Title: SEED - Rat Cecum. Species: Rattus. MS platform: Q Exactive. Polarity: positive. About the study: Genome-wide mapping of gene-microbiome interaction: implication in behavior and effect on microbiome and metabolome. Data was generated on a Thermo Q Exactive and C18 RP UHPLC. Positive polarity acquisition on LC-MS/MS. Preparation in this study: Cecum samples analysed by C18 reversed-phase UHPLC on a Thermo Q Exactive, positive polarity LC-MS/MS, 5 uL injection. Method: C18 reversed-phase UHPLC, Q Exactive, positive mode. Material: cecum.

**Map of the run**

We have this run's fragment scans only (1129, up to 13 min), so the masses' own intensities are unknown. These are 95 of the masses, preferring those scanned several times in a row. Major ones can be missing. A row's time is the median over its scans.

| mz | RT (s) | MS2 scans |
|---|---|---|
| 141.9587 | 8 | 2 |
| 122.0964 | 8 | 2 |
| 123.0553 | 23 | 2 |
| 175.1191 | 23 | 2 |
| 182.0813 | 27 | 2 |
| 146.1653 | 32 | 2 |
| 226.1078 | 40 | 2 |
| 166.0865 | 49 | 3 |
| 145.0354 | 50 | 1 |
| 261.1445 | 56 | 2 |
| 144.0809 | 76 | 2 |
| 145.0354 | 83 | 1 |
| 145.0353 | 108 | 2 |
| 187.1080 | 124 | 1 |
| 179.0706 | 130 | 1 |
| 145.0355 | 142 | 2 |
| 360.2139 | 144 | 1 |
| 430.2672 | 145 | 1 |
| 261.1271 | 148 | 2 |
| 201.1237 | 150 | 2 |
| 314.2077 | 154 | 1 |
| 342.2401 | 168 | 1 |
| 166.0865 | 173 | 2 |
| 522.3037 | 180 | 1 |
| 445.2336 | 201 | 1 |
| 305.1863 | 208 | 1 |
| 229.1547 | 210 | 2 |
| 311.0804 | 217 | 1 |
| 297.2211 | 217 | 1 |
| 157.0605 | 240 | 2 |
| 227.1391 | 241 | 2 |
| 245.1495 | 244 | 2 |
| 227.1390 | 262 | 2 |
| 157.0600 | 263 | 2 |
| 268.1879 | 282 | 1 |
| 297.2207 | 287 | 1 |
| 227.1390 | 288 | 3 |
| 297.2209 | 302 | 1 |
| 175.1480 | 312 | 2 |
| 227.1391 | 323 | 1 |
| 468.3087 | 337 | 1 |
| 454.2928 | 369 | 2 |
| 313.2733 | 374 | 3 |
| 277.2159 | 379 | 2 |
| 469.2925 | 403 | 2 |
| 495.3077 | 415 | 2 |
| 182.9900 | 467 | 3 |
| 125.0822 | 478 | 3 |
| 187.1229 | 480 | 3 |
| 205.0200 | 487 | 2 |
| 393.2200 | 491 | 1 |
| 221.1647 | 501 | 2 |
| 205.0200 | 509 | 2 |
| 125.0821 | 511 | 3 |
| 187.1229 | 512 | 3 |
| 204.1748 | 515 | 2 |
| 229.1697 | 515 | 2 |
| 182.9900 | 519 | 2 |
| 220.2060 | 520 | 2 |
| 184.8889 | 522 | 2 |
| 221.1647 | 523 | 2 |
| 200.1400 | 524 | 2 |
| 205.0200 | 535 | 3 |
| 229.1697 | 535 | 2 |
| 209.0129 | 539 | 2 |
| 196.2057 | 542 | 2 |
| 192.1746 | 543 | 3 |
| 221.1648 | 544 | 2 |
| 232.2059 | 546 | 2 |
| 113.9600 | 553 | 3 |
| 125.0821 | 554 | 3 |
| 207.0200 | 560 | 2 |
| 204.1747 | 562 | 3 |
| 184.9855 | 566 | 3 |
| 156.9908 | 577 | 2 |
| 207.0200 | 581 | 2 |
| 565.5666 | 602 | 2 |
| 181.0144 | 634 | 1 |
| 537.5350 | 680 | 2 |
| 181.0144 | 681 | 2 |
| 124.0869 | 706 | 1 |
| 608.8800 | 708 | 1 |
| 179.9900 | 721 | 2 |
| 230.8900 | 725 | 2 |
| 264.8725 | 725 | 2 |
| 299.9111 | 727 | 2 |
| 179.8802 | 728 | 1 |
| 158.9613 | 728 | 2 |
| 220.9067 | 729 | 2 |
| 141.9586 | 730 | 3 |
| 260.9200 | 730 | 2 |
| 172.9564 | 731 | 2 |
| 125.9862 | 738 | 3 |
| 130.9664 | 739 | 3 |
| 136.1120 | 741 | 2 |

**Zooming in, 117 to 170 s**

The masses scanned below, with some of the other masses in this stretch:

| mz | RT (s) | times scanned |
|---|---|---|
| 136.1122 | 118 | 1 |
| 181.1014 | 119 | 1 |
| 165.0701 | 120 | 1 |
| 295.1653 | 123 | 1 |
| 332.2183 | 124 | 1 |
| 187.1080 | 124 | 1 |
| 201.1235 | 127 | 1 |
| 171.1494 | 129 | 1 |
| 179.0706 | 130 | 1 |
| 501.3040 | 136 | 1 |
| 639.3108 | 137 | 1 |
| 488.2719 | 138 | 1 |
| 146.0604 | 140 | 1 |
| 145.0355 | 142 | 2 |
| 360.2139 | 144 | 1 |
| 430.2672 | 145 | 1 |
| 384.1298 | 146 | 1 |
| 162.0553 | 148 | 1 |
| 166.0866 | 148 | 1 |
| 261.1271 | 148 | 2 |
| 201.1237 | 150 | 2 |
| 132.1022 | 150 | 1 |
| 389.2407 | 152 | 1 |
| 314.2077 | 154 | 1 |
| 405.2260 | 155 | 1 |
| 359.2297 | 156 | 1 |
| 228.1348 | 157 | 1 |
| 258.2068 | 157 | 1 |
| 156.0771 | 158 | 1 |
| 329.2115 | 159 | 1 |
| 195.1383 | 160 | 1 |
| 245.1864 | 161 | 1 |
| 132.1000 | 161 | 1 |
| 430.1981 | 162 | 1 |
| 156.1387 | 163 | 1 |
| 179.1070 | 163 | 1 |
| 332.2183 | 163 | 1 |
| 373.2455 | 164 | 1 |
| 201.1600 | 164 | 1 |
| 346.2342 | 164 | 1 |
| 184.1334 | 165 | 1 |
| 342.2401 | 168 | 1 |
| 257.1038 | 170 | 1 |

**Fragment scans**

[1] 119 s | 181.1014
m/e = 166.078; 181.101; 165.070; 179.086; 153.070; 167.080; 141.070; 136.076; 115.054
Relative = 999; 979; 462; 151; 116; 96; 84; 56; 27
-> The ion is C14H13+.
Fragment ions:
m/z 181.101 C14H13+ (precursor)
m/z 166.078 C13H10+•
m/z 165.070 C13H9+ (loss of CH4)
m/z 153.070 C12H9+ (loss of C2H4)
m/z 141.070 C11H9+ (loss of C3H4)

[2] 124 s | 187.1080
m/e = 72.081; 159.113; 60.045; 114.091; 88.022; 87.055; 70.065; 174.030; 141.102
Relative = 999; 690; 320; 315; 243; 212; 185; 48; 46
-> The ion is C8H15N2O3+.
Chance of each structure for C8H14N2O3 [M+H]+:
3-(hydroxymethyl)-6-propan-2-ylpiperazine-2,5-dione, CC(C)C1NC(=O)C(CO)NC1=O, p=0.33
something else, p=0.67
Fragment ions:
m/z 159.113 C7H15N2O2+ (loss of CO)
m/z 141.102 C7H13N2O+ (loss of CH2O2)
m/z 114.091 C6H12NO+ (loss of C2H3NO2)
m/z 87.055 C3H7N2O+
m/z 72.081 C4H10N+
m/z 70.065 C4H8N+
m/z 60.045 C2H6NO+

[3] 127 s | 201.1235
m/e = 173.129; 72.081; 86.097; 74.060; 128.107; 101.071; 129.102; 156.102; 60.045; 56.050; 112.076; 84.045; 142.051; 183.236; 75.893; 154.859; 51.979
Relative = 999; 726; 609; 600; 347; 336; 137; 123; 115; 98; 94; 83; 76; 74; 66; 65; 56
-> The ion is C9H17N2O3+. Class: Carboxylic acids and derivatives.
Fragment ions:
m/z 173.129 C8H17N2O2+ (loss of CO)
m/z 156.102 C8H14NO2+ (loss of CH3NO)
m/z 142.051 C6H8NO3+ (loss of C3H9N)
m/z 129.102 C6H13N2O+ (loss of C3H4O2)
m/z 128.107 C7H14NO+ (loss of C2H3NO2)
m/z 112.076 C6H10NO+ (loss of C3H7NO2)
m/z 101.071 C4H9N2O+
m/z 86.097 C5H12N+
m/z 84.045 C4H6NO+
m/z 74.060 C3H8NO+
m/z 72.081 C4H10N+
m/z 60.045 C2H6NO+
m/z 56.050 C3H6N+

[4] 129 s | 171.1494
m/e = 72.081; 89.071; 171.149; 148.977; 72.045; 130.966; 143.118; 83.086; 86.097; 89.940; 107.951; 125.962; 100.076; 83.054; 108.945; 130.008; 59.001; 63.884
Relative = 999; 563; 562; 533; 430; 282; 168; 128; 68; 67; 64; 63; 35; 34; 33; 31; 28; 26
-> Ion C9H19N2O+, likely [M+H]+ of C9H18N2O; structure open.
Chance of each structure for C9H18N2O [M+H]+:
3-Cyclohexyl-1,1-dimethylurea, CN(C)C(=O)NC1CCCCC1, p=0.11
something else, p=0.89
Fragment ions:
m/z 171.149 C9H19N2O+ (precursor)
m/z 143.118 C7H15N2O+ (loss of C2H4)
m/z 89.071 C3H9N2O+ (loss of C6H10)
m/z 86.097 C5H12N+ (loss of C4H7NO)
m/z 83.086 C6H11+ (loss of C3H8N2O)
m/z 72.081 C4H10N+ (loss of C5H9NO)
m/z 72.045 C3H6NO+ (loss of C6H13N)

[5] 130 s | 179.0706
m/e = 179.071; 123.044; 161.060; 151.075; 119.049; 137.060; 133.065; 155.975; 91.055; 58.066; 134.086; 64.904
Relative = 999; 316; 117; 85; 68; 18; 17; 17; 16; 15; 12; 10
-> Ion C10H11O3+, likely [M+H]+ of C10H10O3; structure open.
Chance of each structure for C10H10O3 [M+H]+:
5,6-dihydroxy-2-methyl-2,3-dihydroinden-1-one, CC1Cc2cc(O)c(O)cc2C1=O, p=0.18
3-(3,4-dihydroxyphenyl)-2-methylprop-2-enal, CC(C=O)=Cc1ccc(O)c(O)c1, p=0.04
6,7-dihydroxy-3,4-dihydro-2H-naphthalen-1-one, O=C1CCCc2cc(O)c(O)cc21, p=0.03
something else, p=0.75
Fragment ions:
m/z 179.071 C10H11O3+ (precursor)
m/z 161.060 C10H9O2+ (loss of H2O)
m/z 151.075 C9H11O2+ (loss of CO)
m/z 137.060 C8H9O2+ (loss of C2H2O)
m/z 133.065 C9H9O+ (loss of CH2O2)
m/z 123.044 C7H7O2+ (loss of C3H4O)
m/z 119.049 C8H7O+ (loss of C2H4O2)
m/z 91.055 C7H7+ (loss of C3H4O3)

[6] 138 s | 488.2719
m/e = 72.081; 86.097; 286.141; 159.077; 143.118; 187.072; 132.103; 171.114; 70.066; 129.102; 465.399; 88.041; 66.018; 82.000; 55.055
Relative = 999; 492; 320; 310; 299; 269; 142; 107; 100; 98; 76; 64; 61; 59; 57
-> Ion C21H38N5O8+, likely [M+H]+ of C21H37N5O8; structure open.
Chance of each structure for C21H37N5O8 [M+H]+:
CC(C)CC(NC(=O)C(C)NC(=O)C(CC(=O)O)NC(=O)C(C)NC(=O)C(N)C(C)C)C(=O)O (in silico), p=0.10
something else, p=0.90
Fragment ions:
m/z 187.072 C7H11N2O4+
m/z 171.114 C8H15N2O2+
m/z 159.077 C6H11N2O3+
m/z 143.118 C7H15N2O+
m/z 132.103 C6H14NO2+
m/z 129.102 C6H13N2O+
m/z 86.097 C5H12N+
m/z 72.081 C4H10N+
m/z 70.066 C4H8N+
m/z 55.055 C4H7+

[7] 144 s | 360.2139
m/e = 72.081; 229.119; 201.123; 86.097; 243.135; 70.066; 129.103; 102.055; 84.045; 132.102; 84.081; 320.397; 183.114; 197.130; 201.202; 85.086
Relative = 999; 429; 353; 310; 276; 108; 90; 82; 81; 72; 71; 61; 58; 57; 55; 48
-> Ion C16H30N3O6+, likely [M+H]+ of C16H29N3O6; structure open.
Fragment ions:
m/z 229.119 C10H17N2O4+
m/z 201.123 C9H17N2O3+
m/z 132.102 C6H14NO2+
m/z 129.103 C6H13N2O+
m/z 102.055 C4H8NO2+
m/z 86.097 C5H12N+
m/z 84.081 C5H10N+
m/z 84.045 C4H6NO+
m/z 72.081 C4H10N+
m/z 70.066 C4H8N+

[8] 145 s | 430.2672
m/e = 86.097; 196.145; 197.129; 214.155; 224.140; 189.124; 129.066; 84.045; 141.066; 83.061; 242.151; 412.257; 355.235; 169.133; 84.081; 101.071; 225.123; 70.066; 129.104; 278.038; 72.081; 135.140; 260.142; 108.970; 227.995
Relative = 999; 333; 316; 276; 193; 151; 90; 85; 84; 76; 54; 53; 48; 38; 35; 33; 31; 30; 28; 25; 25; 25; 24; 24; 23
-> Ion C19H36N5O6+, likely [M+H]+ of C19H35N5O6; structure open.
Chance of each structure for C19H35N5O6 [M+H]+:
CC(C)CC(NC(=O)C(N)CCC(N)=O)C(=O)NC(CC(C)C)C(=O)NCC(=O)O, p=0.17
something else, p=0.83
Fragment ions:
m/z 412.257 C19H34N5O5+ (loss of H2O)
m/z 355.235 C17H31N4O4+ (loss of C2H5NO2)
m/z 224.140 C11H18N3O2+
m/z 214.155 C10H20N3O2+
m/z 197.129 C10H17N2O2+
m/z 196.145 C10H18N3O+
m/z 189.124 C8H17N2O3+
m/z 141.066 C6H9N2O2+
m/z 129.066 C5H9N2O2+
m/z 86.097 C5H12N+
m/z 84.045 C4H6NO+
m/z 83.061 C4H7N2+

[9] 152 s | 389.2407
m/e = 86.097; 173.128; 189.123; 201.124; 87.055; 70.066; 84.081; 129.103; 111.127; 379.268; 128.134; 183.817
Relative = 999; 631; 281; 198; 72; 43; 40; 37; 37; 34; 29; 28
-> Ion C17H33N4O6+, likely [M+H]+ of C17H32N4O6; structure open.
Chance of each structure for C17H32N4O6 [M+H]+:
CC(C)CC(NC(=O)C(N)CO)C(=O)NC(CC(C)C)C(=O)NCC(=O)O (in silico), p=0.12
CCC(C)C(NC(=O)C(N)CO)C(=O)NC(CC(C)C)C(=O)NCC(=O)O (in silico), p=0.03
something else, p=0.85
Fragment ions:
m/z 201.124 C9H17N2O3+
m/z 189.123 C8H17N2O3+
m/z 173.128 C8H17N2O2+
m/z 87.055 C3H7N2O+
m/z 86.097 C5H12N+
m/z 70.066 C4H8N+

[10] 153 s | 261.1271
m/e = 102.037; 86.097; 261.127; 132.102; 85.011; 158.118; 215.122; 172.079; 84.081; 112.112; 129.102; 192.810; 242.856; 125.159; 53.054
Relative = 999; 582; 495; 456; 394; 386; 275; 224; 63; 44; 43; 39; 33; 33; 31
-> Ion C11H21N2O3S+, likely [M+H]+ of C11H20N2O3S; structure open. Class: Carboxylic acids and derivatives.
Fragment ions:
m/z 261.127 C11H21N2O3S+ (precursor)
m/z 172.079 C8H14NOS+ (loss of C3H7NO2)
m/z 158.118 C8H16NO2+
m/z 132.102 C6H14NO2+
m/z 129.102 C6H13N2O+
m/z 112.112 C7H14N+
m/z 102.037 C4H8NS+
m/z 86.097 C5H12N+
m/z 85.011 C4H5S+
m/z 84.081 C5H10N+

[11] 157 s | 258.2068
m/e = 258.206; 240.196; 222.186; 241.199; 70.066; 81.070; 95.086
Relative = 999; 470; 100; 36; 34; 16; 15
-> Ion C14H28NO3+, likely [M+H]+ of C14H27NO3; structure open.
Chance of each structure for C14H27NO3 [M+H]+:
CC1NC(CCCCCCCC(=O)O)CCC1O, p=0.21
something else, p=0.79
Fragment ions:
m/z 258.206 C14H28NO3+ (precursor)
m/z 240.196 C14H26NO2+ (loss of H2O)
m/z 222.186 C14H24NO+ (loss of 2 H2O)
m/z 70.066 C4H8N+

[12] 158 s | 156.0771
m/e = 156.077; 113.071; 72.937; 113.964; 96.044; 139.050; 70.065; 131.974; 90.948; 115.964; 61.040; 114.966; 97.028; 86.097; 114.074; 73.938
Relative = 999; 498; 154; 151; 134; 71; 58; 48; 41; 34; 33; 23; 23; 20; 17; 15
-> Ion C6H10N3O2+, likely [M+H]+ of C6H9N3O2; structure open.
Chance of each structure for C6H9N3O2 [M+H]+:
6-amino-5-ethyl-1H-pyrimidine-2,4-dione, CCc1c(N)[nH]c(=O)[nH]c1=O, p=0.30
something else, p=0.70
Fragment ions:
m/z 156.077 C6H10N3O2+ (precursor)
m/z 139.050 C6H7N2O2+ (loss of NH3)
m/z 113.071 C5H9N2O+ (loss of HNCO)
m/z 97.028 C5H5O2+ (loss of CH5N3)
m/z 96.044 C5H6NO+ (loss of CH4N2O)
m/z 70.065 C4H8N+ (loss of C2H2N2O2)

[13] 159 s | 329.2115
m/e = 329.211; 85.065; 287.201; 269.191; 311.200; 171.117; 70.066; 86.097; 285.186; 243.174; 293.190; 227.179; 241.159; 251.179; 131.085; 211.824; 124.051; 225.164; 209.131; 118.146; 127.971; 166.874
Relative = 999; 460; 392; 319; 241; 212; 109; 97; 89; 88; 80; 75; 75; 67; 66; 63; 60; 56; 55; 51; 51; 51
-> Precursor ion composition C21H29O3+; no structure assigned.
Fragment ions:
m/z 329.211 C21H29O3+ (precursor)
m/z 311.200 C21H27O2+ (loss of H2O)
m/z 293.190 C21H25O+ (loss of 2 H2O)
m/z 287.201 C19H27O2+ (loss of C2H2O)
m/z 285.186 C19H25O2+ (loss of C2H4O)
m/z 269.191 C19H25O+ (loss of C2H4O2)
m/z 251.179 C19H23+ (loss of C2H6O3)
m/z 243.174 C17H23O+ (loss of C4H6O2)
m/z 241.159 C17H21O+ (loss of C4H8O2)
m/z 227.179 C17H23+
m/z 225.164 C17H21+
m/z 171.117 C13H15+
m/z 131.085 C10H11+
m/z 124.051 C7H8O2+•
m/z 85.065 C5H9O+

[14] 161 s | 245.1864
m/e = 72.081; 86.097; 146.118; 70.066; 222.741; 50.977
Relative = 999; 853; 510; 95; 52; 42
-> Ion C12H25N2O3+, likely [M+H]+ of C12H24N2O3; structure open. Class: Carboxylic acids and derivatives.
Fragment ions:
m/z 146.118 C7H16NO2+ (loss of C5H9NO)
m/z 86.097 C5H12N+
m/z 72.081 C4H10N+
m/z 70.066 C4H8N+

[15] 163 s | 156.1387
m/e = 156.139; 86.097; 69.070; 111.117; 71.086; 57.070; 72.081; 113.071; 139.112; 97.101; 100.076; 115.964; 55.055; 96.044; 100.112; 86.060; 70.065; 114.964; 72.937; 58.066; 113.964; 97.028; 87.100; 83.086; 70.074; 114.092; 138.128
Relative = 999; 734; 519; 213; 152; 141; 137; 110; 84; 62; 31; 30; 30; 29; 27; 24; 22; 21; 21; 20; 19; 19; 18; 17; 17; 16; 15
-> The ion is C9H18NO+.
Fragment ions:
m/z 156.139 C9H18NO+ (precursor)
m/z 139.112 C9H15O+ (loss of NH3)
m/z 111.117 C8H15+ (loss of CH3NO)
m/z 100.076 C5H10NO+ (loss of C4H8)
m/z 97.101 C7H13+ (loss of C2H5NO)
m/z 86.097 C5H12N+ (loss of C4H6O)
m/z 72.081 C4H10N+ (loss of C5H8O)
m/z 71.086 C5H11+ (loss of C4H7NO)
m/z 69.070 C5H9+ (loss of C4H9NO)
m/z 57.070 C4H9+ (loss of C5H9NO)
m/z 55.055 C4H7+

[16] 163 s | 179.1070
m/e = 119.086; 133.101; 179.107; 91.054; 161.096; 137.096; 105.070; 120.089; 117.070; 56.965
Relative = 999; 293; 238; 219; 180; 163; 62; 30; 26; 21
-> Level 3: related to the [M+H-H2O]+ ion of 3-hydroxy-4,6-nonadienoic acid, CCC=CC=CC(O)CC(=O)O, with +C2H2 (+26.0157 Da). 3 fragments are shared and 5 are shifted. Ion formula C11H15O2+. Most simply C2H2 more (two carbons and a double bond), position undetermined. Treat the relationship as a lead only.
Fragment ions:
m/z 179.107 C11H15O2+ (precursor)
m/z 161.096 C11H13O+ (loss of H2O)
m/z 137.096 C9H13O+ (loss of C2H2O)
m/z 133.101 C10H13+ (loss of CH2O2)
m/z 119.086 C9H11+ (loss of C2H4O2)
m/z 117.070 C9H9+ (loss of C2H6O2)
m/z 105.070 C8H9+ (loss of C3H6O2)
m/z 91.054 C7H7+ (loss of C4H8O2)

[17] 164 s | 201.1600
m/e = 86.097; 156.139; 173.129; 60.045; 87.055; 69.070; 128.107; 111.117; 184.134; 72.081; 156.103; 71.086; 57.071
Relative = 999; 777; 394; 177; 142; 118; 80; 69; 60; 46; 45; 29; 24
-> The ion is C10H21N2O2+.
Fragment ions:
m/z 184.134 C10H18NO2+ (loss of NH3)
m/z 173.129 C8H17N2O2+ (loss of C2H4)
m/z 156.139 C9H18NO+ (loss of CH3NO)
m/z 156.103 C8H14NO2+ (loss of C2H7N)
m/z 128.107 C7H14NO+ (loss of C3H7NO)
m/z 111.117 C8H15+ (loss of C2H6N2O2)
m/z 87.055 C3H7N2O+
m/z 86.097 C5H12N+
m/z 72.081 C4H10N+
m/z 69.070 C5H9+
m/z 60.045 C2H6NO+

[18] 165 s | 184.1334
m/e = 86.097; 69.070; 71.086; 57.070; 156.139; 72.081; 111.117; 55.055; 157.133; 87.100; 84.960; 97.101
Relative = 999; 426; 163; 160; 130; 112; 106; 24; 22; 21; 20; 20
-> The ion is C10H18NO2+.
Fragment ions:
m/z 156.139 C9H18NO+ (loss of CO)
m/z 111.117 C8H15+ (loss of C2H3NO2)
m/z 86.097 C5H12N+ (loss of C5H6O2)
m/z 72.081 C4H10N+
m/z 71.086 C5H11+
m/z 69.070 C5H9+
m/z 57.070 C4H9+

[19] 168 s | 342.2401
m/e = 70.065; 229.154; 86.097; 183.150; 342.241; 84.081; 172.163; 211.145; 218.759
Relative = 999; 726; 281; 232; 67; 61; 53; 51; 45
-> Neutral formula C17H31N3O4 ([M+H]+); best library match diprotin A, SMILES CCC(C)C(N)C(=O)N1CCCC1C(=O)NC(C(=O)O)C(C)CC. Isomers are not excluded.
Fragment ions:
m/z 342.241 C17H32N3O4+ (precursor)
m/z 229.154 C11H21N2O3+
m/z 211.145 C11H19N2O2+
m/z 183.150 C10H19N2O+
m/z 86.097 C5H12N+
m/z 70.065 C4H8N+

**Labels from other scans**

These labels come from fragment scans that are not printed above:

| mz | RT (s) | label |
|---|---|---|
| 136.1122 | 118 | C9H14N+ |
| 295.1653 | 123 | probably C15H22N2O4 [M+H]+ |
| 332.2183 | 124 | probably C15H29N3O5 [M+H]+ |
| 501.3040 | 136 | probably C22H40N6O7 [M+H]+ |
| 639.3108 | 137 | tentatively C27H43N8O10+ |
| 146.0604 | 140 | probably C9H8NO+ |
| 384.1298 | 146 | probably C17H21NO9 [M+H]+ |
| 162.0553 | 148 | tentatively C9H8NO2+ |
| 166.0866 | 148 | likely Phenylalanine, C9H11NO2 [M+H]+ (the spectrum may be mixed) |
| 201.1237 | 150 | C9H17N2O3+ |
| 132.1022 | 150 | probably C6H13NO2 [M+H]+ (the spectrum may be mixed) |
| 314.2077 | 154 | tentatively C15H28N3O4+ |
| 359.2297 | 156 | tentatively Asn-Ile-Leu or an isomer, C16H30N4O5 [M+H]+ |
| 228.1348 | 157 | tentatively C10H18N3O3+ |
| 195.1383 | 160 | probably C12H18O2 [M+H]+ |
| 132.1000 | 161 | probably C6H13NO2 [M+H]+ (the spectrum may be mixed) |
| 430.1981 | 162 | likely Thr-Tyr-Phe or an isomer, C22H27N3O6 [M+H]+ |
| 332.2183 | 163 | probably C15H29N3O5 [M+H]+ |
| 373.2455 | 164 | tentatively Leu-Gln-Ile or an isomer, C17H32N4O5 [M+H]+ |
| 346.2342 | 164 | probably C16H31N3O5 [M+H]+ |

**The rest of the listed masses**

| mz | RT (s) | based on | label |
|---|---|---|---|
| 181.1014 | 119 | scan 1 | C14H13+ |
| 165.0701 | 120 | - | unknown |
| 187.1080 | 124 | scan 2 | C8H15N2O3+ |
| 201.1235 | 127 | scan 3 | C9H17N2O3+ |
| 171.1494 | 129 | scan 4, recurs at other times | probably C9H18N2O [M+H]+ (perhaps background, or a peak's tail) |
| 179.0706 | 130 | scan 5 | probably C10H10O3 [M+H]+ |
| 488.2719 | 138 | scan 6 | probably C21H37N5O8 [M+H]+ |
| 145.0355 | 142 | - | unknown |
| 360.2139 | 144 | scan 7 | probably C16H29N3O6 [M+H]+ |
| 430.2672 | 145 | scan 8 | probably C19H35N5O6 [M+H]+ |
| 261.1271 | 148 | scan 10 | probably C11H20N2O3S [M+H]+ |
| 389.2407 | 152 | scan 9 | probably C17H32N4O6 [M+H]+ |
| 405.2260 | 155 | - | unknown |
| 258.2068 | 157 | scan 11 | probably C14H27NO3 [M+H]+ |
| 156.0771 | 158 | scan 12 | probably C6H9N3O2 [M+H]+ |
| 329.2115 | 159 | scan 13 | C21H29O3+ |
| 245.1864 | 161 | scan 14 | probably C12H24N2O3 [M+H]+ |
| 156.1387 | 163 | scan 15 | C9H18NO+ |
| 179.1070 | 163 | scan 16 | C11H15O2+ |
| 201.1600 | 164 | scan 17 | C10H21N2O2+ |
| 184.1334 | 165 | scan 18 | C10H18NO2+ |
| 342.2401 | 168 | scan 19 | putatively diprotin A or an isomer, C17H31N3O4 [M+H]+ |
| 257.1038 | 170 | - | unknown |